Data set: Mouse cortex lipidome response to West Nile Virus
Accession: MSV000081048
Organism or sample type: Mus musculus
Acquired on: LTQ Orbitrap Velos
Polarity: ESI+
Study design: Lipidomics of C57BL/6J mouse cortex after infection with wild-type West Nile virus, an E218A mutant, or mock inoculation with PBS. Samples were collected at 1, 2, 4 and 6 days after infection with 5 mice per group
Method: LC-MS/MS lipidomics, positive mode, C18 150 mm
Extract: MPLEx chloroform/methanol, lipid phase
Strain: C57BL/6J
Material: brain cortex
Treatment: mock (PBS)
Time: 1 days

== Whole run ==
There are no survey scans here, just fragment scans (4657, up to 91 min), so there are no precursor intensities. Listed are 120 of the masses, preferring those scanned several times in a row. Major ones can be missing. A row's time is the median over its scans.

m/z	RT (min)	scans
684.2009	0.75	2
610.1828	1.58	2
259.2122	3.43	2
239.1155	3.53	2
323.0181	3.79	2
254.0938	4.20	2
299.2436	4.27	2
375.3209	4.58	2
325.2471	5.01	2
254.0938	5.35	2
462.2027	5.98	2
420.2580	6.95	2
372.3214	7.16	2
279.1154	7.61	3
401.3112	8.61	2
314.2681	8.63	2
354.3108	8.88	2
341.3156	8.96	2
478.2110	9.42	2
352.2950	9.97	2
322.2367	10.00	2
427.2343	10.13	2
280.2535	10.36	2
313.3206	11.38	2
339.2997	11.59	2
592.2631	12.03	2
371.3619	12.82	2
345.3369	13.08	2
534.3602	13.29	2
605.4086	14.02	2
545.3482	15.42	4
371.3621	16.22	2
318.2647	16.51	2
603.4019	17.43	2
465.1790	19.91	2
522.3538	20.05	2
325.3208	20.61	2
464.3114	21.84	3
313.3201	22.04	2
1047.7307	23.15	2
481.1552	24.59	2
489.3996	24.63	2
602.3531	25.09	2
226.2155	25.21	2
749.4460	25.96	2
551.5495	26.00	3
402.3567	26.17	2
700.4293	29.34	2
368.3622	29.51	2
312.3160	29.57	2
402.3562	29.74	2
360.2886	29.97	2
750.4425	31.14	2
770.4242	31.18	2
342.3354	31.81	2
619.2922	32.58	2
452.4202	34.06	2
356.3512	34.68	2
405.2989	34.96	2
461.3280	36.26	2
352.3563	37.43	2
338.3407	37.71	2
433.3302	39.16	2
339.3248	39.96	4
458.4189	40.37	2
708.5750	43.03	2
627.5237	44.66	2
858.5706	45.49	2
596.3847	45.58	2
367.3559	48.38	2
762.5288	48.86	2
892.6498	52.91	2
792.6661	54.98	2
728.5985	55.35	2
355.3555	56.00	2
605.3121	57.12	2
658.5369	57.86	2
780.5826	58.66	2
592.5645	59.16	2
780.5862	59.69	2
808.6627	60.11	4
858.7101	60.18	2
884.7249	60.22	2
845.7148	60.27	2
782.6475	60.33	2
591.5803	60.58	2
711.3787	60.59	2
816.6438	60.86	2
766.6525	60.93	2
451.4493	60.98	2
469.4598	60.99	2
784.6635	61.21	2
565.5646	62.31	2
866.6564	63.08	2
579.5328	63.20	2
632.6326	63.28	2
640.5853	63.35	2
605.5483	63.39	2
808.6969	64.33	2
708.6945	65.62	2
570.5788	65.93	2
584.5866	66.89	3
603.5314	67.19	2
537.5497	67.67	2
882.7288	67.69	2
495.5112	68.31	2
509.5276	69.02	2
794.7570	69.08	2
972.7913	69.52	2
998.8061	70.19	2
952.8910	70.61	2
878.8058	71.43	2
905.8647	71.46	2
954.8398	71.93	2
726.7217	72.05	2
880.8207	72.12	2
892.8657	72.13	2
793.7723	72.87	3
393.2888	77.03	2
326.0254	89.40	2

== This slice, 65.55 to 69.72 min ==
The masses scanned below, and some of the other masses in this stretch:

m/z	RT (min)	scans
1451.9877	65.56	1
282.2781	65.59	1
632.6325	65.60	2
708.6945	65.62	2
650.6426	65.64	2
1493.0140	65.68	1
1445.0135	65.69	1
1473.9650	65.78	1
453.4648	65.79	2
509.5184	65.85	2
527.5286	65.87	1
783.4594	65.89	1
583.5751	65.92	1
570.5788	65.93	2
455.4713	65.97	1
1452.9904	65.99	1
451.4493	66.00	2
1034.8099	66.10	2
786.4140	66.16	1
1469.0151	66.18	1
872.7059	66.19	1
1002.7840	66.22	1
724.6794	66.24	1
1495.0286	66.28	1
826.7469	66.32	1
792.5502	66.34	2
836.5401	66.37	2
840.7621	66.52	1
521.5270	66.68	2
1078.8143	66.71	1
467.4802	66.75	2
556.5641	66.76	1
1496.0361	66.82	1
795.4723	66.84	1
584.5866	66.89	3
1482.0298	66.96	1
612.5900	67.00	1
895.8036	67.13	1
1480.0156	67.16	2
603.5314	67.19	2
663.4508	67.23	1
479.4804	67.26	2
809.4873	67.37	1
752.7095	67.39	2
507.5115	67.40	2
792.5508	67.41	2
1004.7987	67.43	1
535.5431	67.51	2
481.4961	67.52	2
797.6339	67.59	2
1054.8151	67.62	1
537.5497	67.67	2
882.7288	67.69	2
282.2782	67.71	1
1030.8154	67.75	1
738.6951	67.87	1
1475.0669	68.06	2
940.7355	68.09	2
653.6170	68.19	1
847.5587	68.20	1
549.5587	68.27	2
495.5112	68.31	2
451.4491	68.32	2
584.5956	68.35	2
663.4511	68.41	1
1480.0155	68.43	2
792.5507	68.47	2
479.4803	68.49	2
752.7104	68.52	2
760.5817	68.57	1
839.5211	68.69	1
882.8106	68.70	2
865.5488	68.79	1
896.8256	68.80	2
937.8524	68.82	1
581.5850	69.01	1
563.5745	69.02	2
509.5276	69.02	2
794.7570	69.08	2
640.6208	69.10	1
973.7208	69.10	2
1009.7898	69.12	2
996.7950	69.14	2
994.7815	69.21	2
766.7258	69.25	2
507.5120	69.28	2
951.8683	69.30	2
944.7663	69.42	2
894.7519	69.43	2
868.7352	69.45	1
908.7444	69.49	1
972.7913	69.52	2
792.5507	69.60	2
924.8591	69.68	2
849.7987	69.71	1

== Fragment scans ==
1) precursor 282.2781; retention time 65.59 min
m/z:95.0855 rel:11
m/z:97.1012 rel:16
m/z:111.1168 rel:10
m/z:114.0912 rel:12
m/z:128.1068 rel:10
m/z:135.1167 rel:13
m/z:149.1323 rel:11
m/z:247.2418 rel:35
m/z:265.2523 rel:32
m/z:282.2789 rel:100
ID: The ion is C18H36NO+.
Peaks: 95.0855 C7H11+; 97.1012 C7H13+; 111.1168 C8H15+; 114.0912 C6H12NO+; 128.1068 C7H14NO+; 135.1167 C10H15+; 149.1323 C11H17+; 247.2418 C18H31+ (loss of H2O + NH3); 265.2523 C18H33O+ (loss of NH3); 282.2789 C18H36NO+ (precursor)

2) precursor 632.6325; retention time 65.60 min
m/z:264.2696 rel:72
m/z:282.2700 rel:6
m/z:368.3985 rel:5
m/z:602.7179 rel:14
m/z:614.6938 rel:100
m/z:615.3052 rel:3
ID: Level 3: Cer 18:1;O2/24:0 | C42H83NO3 | [M+H-H2O]+. Double-bond positions are not determined.

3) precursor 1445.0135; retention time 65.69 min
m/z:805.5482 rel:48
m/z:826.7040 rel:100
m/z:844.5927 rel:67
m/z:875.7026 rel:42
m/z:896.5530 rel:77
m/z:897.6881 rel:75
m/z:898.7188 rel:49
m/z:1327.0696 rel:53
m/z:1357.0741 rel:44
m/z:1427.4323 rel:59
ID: Ion formula probably C79H146NO17P2+. The selected precursor is its M+2 isotope peak.

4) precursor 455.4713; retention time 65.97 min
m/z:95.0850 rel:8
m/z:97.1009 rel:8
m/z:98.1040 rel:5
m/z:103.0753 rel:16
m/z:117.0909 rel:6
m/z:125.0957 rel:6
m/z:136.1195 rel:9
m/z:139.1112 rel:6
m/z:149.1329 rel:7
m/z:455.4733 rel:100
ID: Small ions: 149.1329 C11H17+, 117.0909 C6H13O2+, 103.0753 C5H11O2+, 97.1009 C7H13+, 95.0850 C7H11+.

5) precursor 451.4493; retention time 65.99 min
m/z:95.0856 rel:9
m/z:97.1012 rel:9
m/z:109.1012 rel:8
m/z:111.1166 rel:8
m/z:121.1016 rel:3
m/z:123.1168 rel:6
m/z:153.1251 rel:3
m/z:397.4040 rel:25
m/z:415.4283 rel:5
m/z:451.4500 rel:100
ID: Ion formula probably C30H59O2+.
Peaks: 95.0856 C7H11+; 97.1012 C7H13+; 109.1012 C8H13+; 111.1166 C8H15+; 121.1016 C9H13+; 123.1168 C9H15+; 397.4040 C26H53O2+ (loss of C4H6); 415.4283 C30H55+ (loss of 2 H2O); 451.4500 C30H59O2+ (precursor)

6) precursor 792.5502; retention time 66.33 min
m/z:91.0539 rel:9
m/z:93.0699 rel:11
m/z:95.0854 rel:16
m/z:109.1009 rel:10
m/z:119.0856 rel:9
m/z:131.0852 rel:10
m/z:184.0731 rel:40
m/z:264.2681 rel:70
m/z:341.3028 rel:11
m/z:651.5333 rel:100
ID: The ion is C45H79NO8P+.
Peaks: 91.0539 C7H7+; 93.0699 C7H9+; 95.0854 C7H11+; 109.1009 C8H13+; 119.0856 C9H11+; 131.0852 C10H11+; 184.0731 C5H15NO4P+; 264.2681 C18H34N+; 651.5333 C43H71O4+

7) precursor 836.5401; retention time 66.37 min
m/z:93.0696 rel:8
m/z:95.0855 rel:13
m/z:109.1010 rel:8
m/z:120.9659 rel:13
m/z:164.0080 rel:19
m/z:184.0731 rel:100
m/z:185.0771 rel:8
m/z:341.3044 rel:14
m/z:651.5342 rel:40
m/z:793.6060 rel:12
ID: Fragments are those of a phosphatidylserine. Mass fits PS 40:6, C46H78NO10P, as [M+H]+. Only the total of carbons and double bonds is known.
Peaks: 93.0696 C7H9+; 95.0855 C7H11+; 109.1010 C8H13+; 341.3044 C21H41O3+

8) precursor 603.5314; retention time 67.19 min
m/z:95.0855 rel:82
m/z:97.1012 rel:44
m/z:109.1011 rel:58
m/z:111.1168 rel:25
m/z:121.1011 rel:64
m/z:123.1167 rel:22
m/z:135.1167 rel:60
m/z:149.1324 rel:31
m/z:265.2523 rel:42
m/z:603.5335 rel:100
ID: The ion is C39H71O4+. Class: Glycerolipids.
Peaks: 95.0855 C7H11+; 97.1012 C7H13+; 109.1011 C8H13+; 111.1168 C8H15+; 121.1011 C9H13+; 123.1167 C9H15+; 135.1167 C10H15+; 149.1324 C11H17+; 265.2523 C18H33O+; 603.5335 C39H71O4+ (precursor)

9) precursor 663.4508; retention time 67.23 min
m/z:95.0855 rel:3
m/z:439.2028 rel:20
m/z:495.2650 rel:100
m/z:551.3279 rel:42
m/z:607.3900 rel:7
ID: C42H63O4P, seen as [M+H]+. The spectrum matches Tris(2,4-di-tert-butylphenyl)phosphate, CC(C)(C)c1ccc(OP(=O)(Oc2ccc(C(C)(C)C)cc2C(C)(C)C)Oc2ccc(C(C)(C)C)cc2C(C)(C)C)c(C(C)(C)C)c1 (MSI level 2). Regioisomers cannot be ruled out by MS2.
Peaks: 439.2028 C26H32O4P+; 495.2650 C30H40O4P+; 551.3279 C34H48O4P+; 607.3900 C38H56O4P+ (loss of C4H8)

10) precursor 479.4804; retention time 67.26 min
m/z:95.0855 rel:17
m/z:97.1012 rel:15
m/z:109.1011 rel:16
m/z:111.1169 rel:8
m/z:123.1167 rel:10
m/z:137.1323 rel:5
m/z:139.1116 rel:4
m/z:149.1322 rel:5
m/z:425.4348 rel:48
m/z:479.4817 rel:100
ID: Ion formula probably C32H63O2+.
Peaks: 95.0855 C7H11+; 97.1012 C7H13+; 109.1011 C8H13+; 111.1169 C8H15+; 123.1167 C9H15+; 137.1323 C10H17+; 139.1116 C9H15O+; 149.1322 C11H17+; 425.4348 C28H57O2+ (loss of C4H6); 479.4817 C32H63O2+ (precursor)

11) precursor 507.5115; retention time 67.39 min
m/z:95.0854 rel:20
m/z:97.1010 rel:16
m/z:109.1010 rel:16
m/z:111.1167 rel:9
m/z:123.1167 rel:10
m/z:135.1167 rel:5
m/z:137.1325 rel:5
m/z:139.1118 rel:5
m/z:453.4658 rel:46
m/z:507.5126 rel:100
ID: Ion formula probably C34H67O2+.
Peaks: 95.0854 C7H11+; 97.1010 C7H13+; 109.1010 C8H13+; 111.1167 C8H15+; 123.1167 C9H15+; 135.1167 C10H15+; 137.1325 C10H17+; 139.1118 C9H15O+; 453.4658 C30H61O2+ (loss of C4H6); 507.5126 C34H67O2+ (precursor)

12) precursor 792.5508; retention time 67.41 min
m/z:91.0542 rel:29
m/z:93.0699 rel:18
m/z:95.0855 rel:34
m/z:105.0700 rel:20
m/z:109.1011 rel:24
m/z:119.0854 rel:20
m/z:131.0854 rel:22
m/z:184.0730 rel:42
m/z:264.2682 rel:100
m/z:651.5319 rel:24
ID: The ion is C45H79NO8P+.
Peaks: 91.0542 C7H7+; 93.0699 C7H9+; 95.0855 C7H11+; 105.0700 C8H9+; 109.1011 C8H13+; 119.0854 C9H11+; 131.0854 C10H11+; 184.0730 C5H15NO4P+; 264.2682 C18H34N+

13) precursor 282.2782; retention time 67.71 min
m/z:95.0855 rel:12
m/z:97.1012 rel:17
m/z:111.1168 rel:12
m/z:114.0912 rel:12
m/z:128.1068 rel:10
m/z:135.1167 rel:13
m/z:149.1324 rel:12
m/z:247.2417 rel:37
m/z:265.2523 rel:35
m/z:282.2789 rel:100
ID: The ion is C18H36NO+. Class: Fatty Acyls.
Peaks: 95.0855 C7H11+; 97.1012 C7H13+; 111.1168 C8H15+; 114.0912 C6H12NO+; 128.1068 C7H14NO+; 135.1167 C10H15+; 149.1324 C11H17+; 247.2417 C18H31+ (loss of H2O + NH3); 265.2523 C18H33O+ (loss of NH3); 282.2789 C18H36NO+ (precursor)

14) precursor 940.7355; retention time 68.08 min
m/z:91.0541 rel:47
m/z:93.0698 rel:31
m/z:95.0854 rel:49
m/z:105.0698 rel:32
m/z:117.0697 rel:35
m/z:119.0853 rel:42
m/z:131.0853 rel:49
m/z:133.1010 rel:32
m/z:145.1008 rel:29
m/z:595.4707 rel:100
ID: [M+NH4]+ of TG 58:12, C61H94O6 (rule-based lipid annotation). Sum composition; the individual chains are not resolved.
Peaks: 91.0541 C7H7+; 93.0698 C7H9+; 95.0854 C7H11+; 105.0698 C8H9+; 117.0697 C9H9+; 119.0853 C9H11+; 131.0853 C10H11+; 133.1010 C10H13+; 145.1008 C11H13+; 595.4707 C39H63O4+

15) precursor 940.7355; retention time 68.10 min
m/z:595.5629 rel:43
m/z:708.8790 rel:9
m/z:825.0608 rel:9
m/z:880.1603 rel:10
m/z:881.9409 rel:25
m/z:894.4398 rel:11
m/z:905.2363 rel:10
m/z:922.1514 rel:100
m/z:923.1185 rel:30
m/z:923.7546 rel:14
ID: Ion formula probably C61H98NO6+.

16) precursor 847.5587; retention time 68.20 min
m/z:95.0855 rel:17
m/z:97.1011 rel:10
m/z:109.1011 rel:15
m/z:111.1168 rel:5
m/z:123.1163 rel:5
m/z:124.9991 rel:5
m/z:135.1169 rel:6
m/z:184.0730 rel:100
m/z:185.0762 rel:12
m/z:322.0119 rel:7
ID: Small ions: 135.1169 C10H15+, 109.1011 C8H13+, 97.1011 C7H13+, 95.0855 C7H11+.

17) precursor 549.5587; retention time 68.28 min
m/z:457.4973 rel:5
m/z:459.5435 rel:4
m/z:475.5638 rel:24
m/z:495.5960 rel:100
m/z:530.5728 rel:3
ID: Ion formula probably C37H73O2+. A better scan would help confirm this. Much of the strong signal is not assigned to this ion.

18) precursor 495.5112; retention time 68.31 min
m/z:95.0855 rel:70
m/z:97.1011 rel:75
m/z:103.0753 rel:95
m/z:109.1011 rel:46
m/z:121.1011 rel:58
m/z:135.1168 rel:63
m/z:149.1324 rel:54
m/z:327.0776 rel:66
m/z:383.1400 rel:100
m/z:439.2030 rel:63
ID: Ion formula probably C33H67O2+.
Peaks: 95.0855 C7H11+; 97.1011 C7H13+; 103.0753 C5H11O2+; 109.1011 C8H13+; 121.1011 C9H13+; 135.1168 C10H15+; 149.1324 C11H17+

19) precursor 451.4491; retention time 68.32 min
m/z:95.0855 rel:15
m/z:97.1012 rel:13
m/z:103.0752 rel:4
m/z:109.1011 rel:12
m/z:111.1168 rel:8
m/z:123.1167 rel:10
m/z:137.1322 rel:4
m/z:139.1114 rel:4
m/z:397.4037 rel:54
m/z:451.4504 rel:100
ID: Ranked ion formulas (unconfirmed): C30H59O2+ 0.89. If C30H59O2+: assigned product ions: 397.4037 C26H53O2+, 139.1114 C9H15O+, 137.1322 C10H17+, 123.1167 C9H15+, 111.1168 C8H15+, 109.1011 C8H13+, 103.0752 C5H11O2+, 97.1012 C7H13+, 95.0855 C7H11+.

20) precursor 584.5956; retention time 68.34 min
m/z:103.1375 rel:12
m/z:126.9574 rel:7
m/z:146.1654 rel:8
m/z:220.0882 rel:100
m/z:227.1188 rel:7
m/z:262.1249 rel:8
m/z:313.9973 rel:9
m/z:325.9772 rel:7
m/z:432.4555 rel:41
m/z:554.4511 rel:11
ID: Ion formula probably C37H78NO3+. Another ion of the same compound would help confirm this.

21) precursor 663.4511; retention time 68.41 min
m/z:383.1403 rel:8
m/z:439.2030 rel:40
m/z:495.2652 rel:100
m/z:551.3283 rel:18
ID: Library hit: Tris(2,4-di-tert-butylphenyl)phosphate; C42H63O4P; [M+H]+; c1cc(OP(=O)(Oc2ccc(C(C)(C)C)cc2C(C)(C)C)Oc2ccc(C(C)(C)C)cc2C(C)(C)C)c(C(C)(C)C)cc1C(C)(C)C. A positional isomer or stereoisomer could give the same spectrum.
Peaks: 383.1403 C22H24O4P+; 439.2030 C26H32O4P+; 495.2652 C30H40O4P+; 551.3283 C34H48O4P+

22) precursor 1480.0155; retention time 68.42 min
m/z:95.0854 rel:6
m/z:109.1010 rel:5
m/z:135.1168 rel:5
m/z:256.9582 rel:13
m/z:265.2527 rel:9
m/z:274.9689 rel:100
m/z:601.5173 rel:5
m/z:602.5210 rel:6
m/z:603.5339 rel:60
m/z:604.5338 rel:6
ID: Ion C81H150NaO17P2+, likely [M+Na]+ of C81H150O17P2; structure open.
Peaks: 95.0854 C7H11+; 109.1010 C8H13+; 135.1168 C10H15+; 256.9582 C3H8NaO8P2+; 265.2527 C18H33O+; 274.9689 C3H10NaO9P2+

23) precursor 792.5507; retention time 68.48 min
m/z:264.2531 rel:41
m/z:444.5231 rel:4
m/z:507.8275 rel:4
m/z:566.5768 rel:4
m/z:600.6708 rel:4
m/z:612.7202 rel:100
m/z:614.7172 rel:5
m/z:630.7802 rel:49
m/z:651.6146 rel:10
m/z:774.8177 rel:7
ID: The ion is C45H79NO8P+. A better scan would help confirm this. Much of the strong signal is not assigned to this ion.

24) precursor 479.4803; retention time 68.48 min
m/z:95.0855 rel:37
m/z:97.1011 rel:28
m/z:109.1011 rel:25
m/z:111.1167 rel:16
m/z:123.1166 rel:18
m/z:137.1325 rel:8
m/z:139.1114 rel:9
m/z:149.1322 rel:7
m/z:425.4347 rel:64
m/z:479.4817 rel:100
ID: Ion formula probably C32H63O2+.
Peaks: 95.0855 C7H11+; 97.1011 C7H13+; 109.1011 C8H13+; 111.1167 C8H15+; 123.1166 C9H15+; 137.1325 C10H17+; 139.1114 C9H15O+; 149.1322 C11H17+; 425.4347 C28H57O2+ (loss of C4H6); 479.4817 C32H63O2+ (precursor)

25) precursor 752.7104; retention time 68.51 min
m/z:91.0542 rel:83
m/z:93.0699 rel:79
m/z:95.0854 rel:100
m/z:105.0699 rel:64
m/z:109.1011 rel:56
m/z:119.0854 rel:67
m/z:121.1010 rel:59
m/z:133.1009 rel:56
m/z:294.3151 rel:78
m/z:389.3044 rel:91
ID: Ion formula probably C47H94NO5+. A better scan would help confirm this.
Peaks: 91.0542 C7H7+; 93.0699 C7H9+; 95.0854 C7H11+; 105.0699 C8H9+; 109.1011 C8H13+; 119.0854 C9H11+; 121.1010 C9H13+; 133.1009 C10H13+; 294.3151 C20H40N+; 389.3044 C25H41O3+

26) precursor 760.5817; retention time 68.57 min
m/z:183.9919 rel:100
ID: The ion is C42H83NO8P+. Class: Glycerophospholipids.
Peaks: 183.9919 C7H5O4P+•

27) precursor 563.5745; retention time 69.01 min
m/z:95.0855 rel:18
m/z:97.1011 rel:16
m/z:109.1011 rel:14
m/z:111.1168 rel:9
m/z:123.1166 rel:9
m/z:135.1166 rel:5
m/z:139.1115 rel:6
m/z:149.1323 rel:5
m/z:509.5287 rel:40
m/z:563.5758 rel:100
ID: Ion formula probably C38H75O2+. Another ion of the same compound would help confirm this.
Peaks: 95.0855 C7H11+; 97.1011 C7H13+; 109.1011 C8H13+; 111.1168 C8H15+; 123.1166 C9H15+; 135.1166 C10H15+; 139.1115 C9H15O+; 149.1323 C11H17+; 509.5287 C34H69O2+ (loss of C4H6); 563.5758 C38H75O2+ (precursor)

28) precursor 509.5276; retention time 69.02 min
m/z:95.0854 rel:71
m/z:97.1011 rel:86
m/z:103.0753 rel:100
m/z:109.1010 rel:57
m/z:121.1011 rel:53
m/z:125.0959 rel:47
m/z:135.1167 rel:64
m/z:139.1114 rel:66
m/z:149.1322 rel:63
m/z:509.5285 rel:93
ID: Tentatively Methyl Tritriacontanoate, CCCCCCCCCCCCCCCCCCCCCCCCCCCCCCCCC(=O)OC or a related isomer (C34H68O2, [M+H]+).
Candidates for C34H68O2 [M+H]+, with the chance of each: Methyl Tritriacontanoate, CCCCCCCCCCCCCCCCCCCCCCCCCCCCCCCCC(=O)OC (0.14); decyl tetracosanoate, CCCCCCCCCCCCCCCCCCCCCCCC(=O)OCCCCCCCCCC (0.08); octyl hexacosanoate, CCCCCCCCCCCCCCCCCCCCCCCCCC(=O)OCCCCCCCC (0.06); not listed (0.72)
Peaks: 95.0854 C7H11+; 97.1011 C7H13+; 103.0753 C5H11O2+; 109.1010 C8H13+; 121.1011 C9H13+; 125.0959 C8H13O+; 135.1167 C10H15+; 139.1114 C9H15O+; 149.1322 C11H17+; 509.5285 C34H69O2+ (precursor)

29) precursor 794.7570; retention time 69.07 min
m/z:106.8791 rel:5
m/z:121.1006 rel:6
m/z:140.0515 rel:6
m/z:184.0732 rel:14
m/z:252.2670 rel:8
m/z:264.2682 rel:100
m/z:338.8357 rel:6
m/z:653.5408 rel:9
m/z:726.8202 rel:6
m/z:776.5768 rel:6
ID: The ion is C50H100NO5+.
Peaks: 121.1006 C9H13+; 264.2682 C18H34N+

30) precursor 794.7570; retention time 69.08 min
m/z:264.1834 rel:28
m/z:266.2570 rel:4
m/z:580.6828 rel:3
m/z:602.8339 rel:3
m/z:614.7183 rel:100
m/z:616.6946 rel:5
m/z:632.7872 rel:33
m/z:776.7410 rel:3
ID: Ion formula probably C50H100NO5+.

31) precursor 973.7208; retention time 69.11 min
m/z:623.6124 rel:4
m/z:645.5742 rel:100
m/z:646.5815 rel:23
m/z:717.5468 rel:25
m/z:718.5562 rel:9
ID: Ion formula probably C63H98NaO6+. A better scan would help confirm this.

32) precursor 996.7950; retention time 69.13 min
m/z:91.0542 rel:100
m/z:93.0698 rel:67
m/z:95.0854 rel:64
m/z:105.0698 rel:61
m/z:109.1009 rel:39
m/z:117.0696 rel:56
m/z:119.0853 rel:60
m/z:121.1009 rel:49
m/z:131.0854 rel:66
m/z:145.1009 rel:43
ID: Ion formula probably C65H106NO6+.
Peaks: 91.0542 C7H7+; 93.0698 C7H9+; 95.0854 C7H11+; 105.0698 C8H9+; 109.1009 C8H13+; 117.0696 C9H9+; 119.0853 C9H11+; 121.1009 C9H13+; 131.0854 C10H11+; 145.1009 C11H13+

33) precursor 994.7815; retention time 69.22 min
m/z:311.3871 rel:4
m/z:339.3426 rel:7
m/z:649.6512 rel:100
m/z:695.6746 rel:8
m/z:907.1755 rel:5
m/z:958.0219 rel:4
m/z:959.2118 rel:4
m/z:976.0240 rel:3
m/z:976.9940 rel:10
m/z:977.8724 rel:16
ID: Ion formula probably C65H104NO6+.

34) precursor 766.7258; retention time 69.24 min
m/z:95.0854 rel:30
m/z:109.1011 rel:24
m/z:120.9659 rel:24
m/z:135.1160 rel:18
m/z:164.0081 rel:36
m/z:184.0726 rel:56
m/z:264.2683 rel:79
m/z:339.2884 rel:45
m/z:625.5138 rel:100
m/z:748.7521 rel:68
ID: Small ions: 135.1160 C10H15+, 109.1011 C8H13+, 95.0854 C7H11+.

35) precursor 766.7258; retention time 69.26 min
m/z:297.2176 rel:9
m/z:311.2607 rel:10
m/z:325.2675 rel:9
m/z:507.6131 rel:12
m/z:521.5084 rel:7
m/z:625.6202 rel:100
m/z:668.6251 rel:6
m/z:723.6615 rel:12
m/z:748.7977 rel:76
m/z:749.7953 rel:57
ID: Ion formula probably C48H96NO5+. Much of the strong signal is not assigned to this ion.

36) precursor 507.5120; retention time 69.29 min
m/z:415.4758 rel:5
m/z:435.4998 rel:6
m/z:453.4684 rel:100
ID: Ion formula probably C34H67O2+. A better scan would help confirm this.

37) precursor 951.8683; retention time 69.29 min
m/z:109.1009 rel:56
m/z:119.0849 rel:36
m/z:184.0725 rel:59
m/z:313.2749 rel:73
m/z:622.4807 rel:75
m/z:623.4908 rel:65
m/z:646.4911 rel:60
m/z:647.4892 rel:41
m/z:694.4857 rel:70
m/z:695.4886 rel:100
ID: Small ions: 119.0849 C9H11+, 109.1009 C8H13+.

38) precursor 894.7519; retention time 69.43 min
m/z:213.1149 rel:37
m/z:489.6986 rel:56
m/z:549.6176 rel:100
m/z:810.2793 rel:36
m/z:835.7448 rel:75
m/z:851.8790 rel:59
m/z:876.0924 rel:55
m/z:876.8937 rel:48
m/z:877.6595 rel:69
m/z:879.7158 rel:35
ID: Ion formula probably C57H100NO6+.

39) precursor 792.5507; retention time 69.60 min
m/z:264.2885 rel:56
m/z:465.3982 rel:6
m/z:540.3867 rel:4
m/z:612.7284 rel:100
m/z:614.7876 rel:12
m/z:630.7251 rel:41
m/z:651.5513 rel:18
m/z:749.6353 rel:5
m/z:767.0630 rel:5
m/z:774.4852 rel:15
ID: Ion formula probably C45H79NO8P+. Much of the strong signal is not assigned to this ion.

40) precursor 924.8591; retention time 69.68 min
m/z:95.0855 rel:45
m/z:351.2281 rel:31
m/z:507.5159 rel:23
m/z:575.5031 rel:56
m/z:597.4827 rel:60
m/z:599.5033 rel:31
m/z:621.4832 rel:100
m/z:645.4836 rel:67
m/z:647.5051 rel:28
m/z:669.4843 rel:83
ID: Small ions: 95.0855 C7H11+.

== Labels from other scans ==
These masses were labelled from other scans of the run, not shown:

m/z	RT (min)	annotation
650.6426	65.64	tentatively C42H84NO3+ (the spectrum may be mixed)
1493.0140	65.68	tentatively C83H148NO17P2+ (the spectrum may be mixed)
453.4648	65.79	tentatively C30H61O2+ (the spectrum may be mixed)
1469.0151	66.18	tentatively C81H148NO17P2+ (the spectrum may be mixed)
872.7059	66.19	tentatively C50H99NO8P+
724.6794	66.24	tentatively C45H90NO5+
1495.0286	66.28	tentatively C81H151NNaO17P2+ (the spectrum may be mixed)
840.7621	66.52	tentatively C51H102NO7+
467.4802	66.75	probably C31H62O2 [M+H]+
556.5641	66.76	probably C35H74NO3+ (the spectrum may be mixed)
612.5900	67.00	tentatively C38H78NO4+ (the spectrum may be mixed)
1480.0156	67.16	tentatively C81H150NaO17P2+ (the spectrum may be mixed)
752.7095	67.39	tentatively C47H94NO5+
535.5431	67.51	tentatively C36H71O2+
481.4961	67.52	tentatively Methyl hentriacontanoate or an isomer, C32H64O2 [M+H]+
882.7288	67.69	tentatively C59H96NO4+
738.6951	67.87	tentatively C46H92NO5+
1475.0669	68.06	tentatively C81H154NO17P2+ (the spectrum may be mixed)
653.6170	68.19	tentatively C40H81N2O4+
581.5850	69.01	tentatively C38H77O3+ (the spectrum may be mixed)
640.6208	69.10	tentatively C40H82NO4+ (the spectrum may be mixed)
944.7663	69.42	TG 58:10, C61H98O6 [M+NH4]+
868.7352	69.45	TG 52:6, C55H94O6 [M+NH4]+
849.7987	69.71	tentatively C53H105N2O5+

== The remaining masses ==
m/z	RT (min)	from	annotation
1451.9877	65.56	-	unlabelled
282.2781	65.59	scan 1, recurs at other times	C18H36NO+ (perhaps background, or a peak's tail)
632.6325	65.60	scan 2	Cer 18:1;O2/24:0, C42H83NO3 [M+H-H2O]+
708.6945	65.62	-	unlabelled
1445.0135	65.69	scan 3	perhaps an isotope peak of C79H146NO17P2+
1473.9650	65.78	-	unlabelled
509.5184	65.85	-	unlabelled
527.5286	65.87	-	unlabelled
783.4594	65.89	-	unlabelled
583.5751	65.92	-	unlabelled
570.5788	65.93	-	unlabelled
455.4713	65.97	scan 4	unlabelled
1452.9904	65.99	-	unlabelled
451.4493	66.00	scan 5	tentatively C30H59O2+
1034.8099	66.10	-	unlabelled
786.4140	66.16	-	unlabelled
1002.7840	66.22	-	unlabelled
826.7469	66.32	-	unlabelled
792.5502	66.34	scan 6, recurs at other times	C45H79NO8P+ (perhaps background, or a peak's tail)
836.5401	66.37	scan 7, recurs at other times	PS 40:6, C46H78NO10P [M+H]+ (perhaps background, or a peak's tail)
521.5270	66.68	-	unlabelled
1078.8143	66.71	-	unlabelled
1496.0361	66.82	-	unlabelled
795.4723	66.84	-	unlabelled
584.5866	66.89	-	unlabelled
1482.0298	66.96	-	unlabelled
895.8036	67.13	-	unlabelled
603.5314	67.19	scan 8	C39H71O4+
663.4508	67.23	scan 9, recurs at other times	putatively Tris(2,4-di-tert-butylphenyl)phosphate, C42H63O4P [M+H]+, usually a lab contaminant (perhaps background, or a peak's tail)
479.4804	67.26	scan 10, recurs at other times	tentatively C32H63O2+ (perhaps background, or a peak's tail)
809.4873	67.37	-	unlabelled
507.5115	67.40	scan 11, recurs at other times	tentatively C34H67O2+ (perhaps background, or a peak's tail)
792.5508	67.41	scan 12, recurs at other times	C45H79NO8P+ (perhaps background, or a peak's tail)
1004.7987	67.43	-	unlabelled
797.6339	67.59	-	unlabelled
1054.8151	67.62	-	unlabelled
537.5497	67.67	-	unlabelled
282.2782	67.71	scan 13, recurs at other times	C18H36NO+ (perhaps background, or a peak's tail)
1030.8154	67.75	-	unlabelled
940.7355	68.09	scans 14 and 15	TG 58:12, C61H94O6 [M+NH4]+
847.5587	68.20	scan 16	unlabelled
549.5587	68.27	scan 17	tentatively C37H73O2+ (the spectrum may be mixed)
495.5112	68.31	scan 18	tentatively C33H67O2+
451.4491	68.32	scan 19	unlabelled
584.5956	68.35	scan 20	tentatively C37H78NO3+
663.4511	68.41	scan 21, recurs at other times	putatively Tris(2,4-di-tert-butylphenyl)phosphate, C42H63O4P [M+H]+, usually a lab contaminant (perhaps background, or a peak's tail)
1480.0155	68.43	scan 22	probably C81H150O17P2 [M+Na]+
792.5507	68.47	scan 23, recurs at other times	probably C45H79NO8P+ (the spectrum may be mixed) (perhaps background, or a peak's tail)
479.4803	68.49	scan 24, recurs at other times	tentatively C32H63O2+ (perhaps background, or a peak's tail)
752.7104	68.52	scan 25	tentatively C47H94NO5+
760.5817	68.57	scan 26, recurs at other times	C42H83NO8P+ (perhaps background, or a peak's tail)
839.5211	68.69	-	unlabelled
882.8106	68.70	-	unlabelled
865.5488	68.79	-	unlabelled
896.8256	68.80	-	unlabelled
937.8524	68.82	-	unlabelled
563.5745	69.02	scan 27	tentatively C38H75O2+
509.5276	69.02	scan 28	tentatively Methyl Tritriacontanoate or an isomer, C34H68O2 [M+H]+
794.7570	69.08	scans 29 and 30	C50H100NO5+
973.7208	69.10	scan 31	tentatively C63H98NaO6+
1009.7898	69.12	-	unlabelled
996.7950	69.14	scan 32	tentatively C65H106NO6+
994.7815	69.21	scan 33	tentatively C65H104NO6+
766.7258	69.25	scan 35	tentatively C48H96NO5+ (the spectrum may be mixed)
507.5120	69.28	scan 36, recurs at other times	tentatively C34H67O2+ (perhaps background, or a peak's tail)
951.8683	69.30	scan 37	unlabelled
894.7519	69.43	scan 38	tentatively C57H100NO6+
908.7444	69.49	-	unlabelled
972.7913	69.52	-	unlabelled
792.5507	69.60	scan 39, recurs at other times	tentatively C45H79NO8P+ (the spectrum may be mixed) (perhaps background, or a peak's tail)
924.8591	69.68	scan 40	unlabelled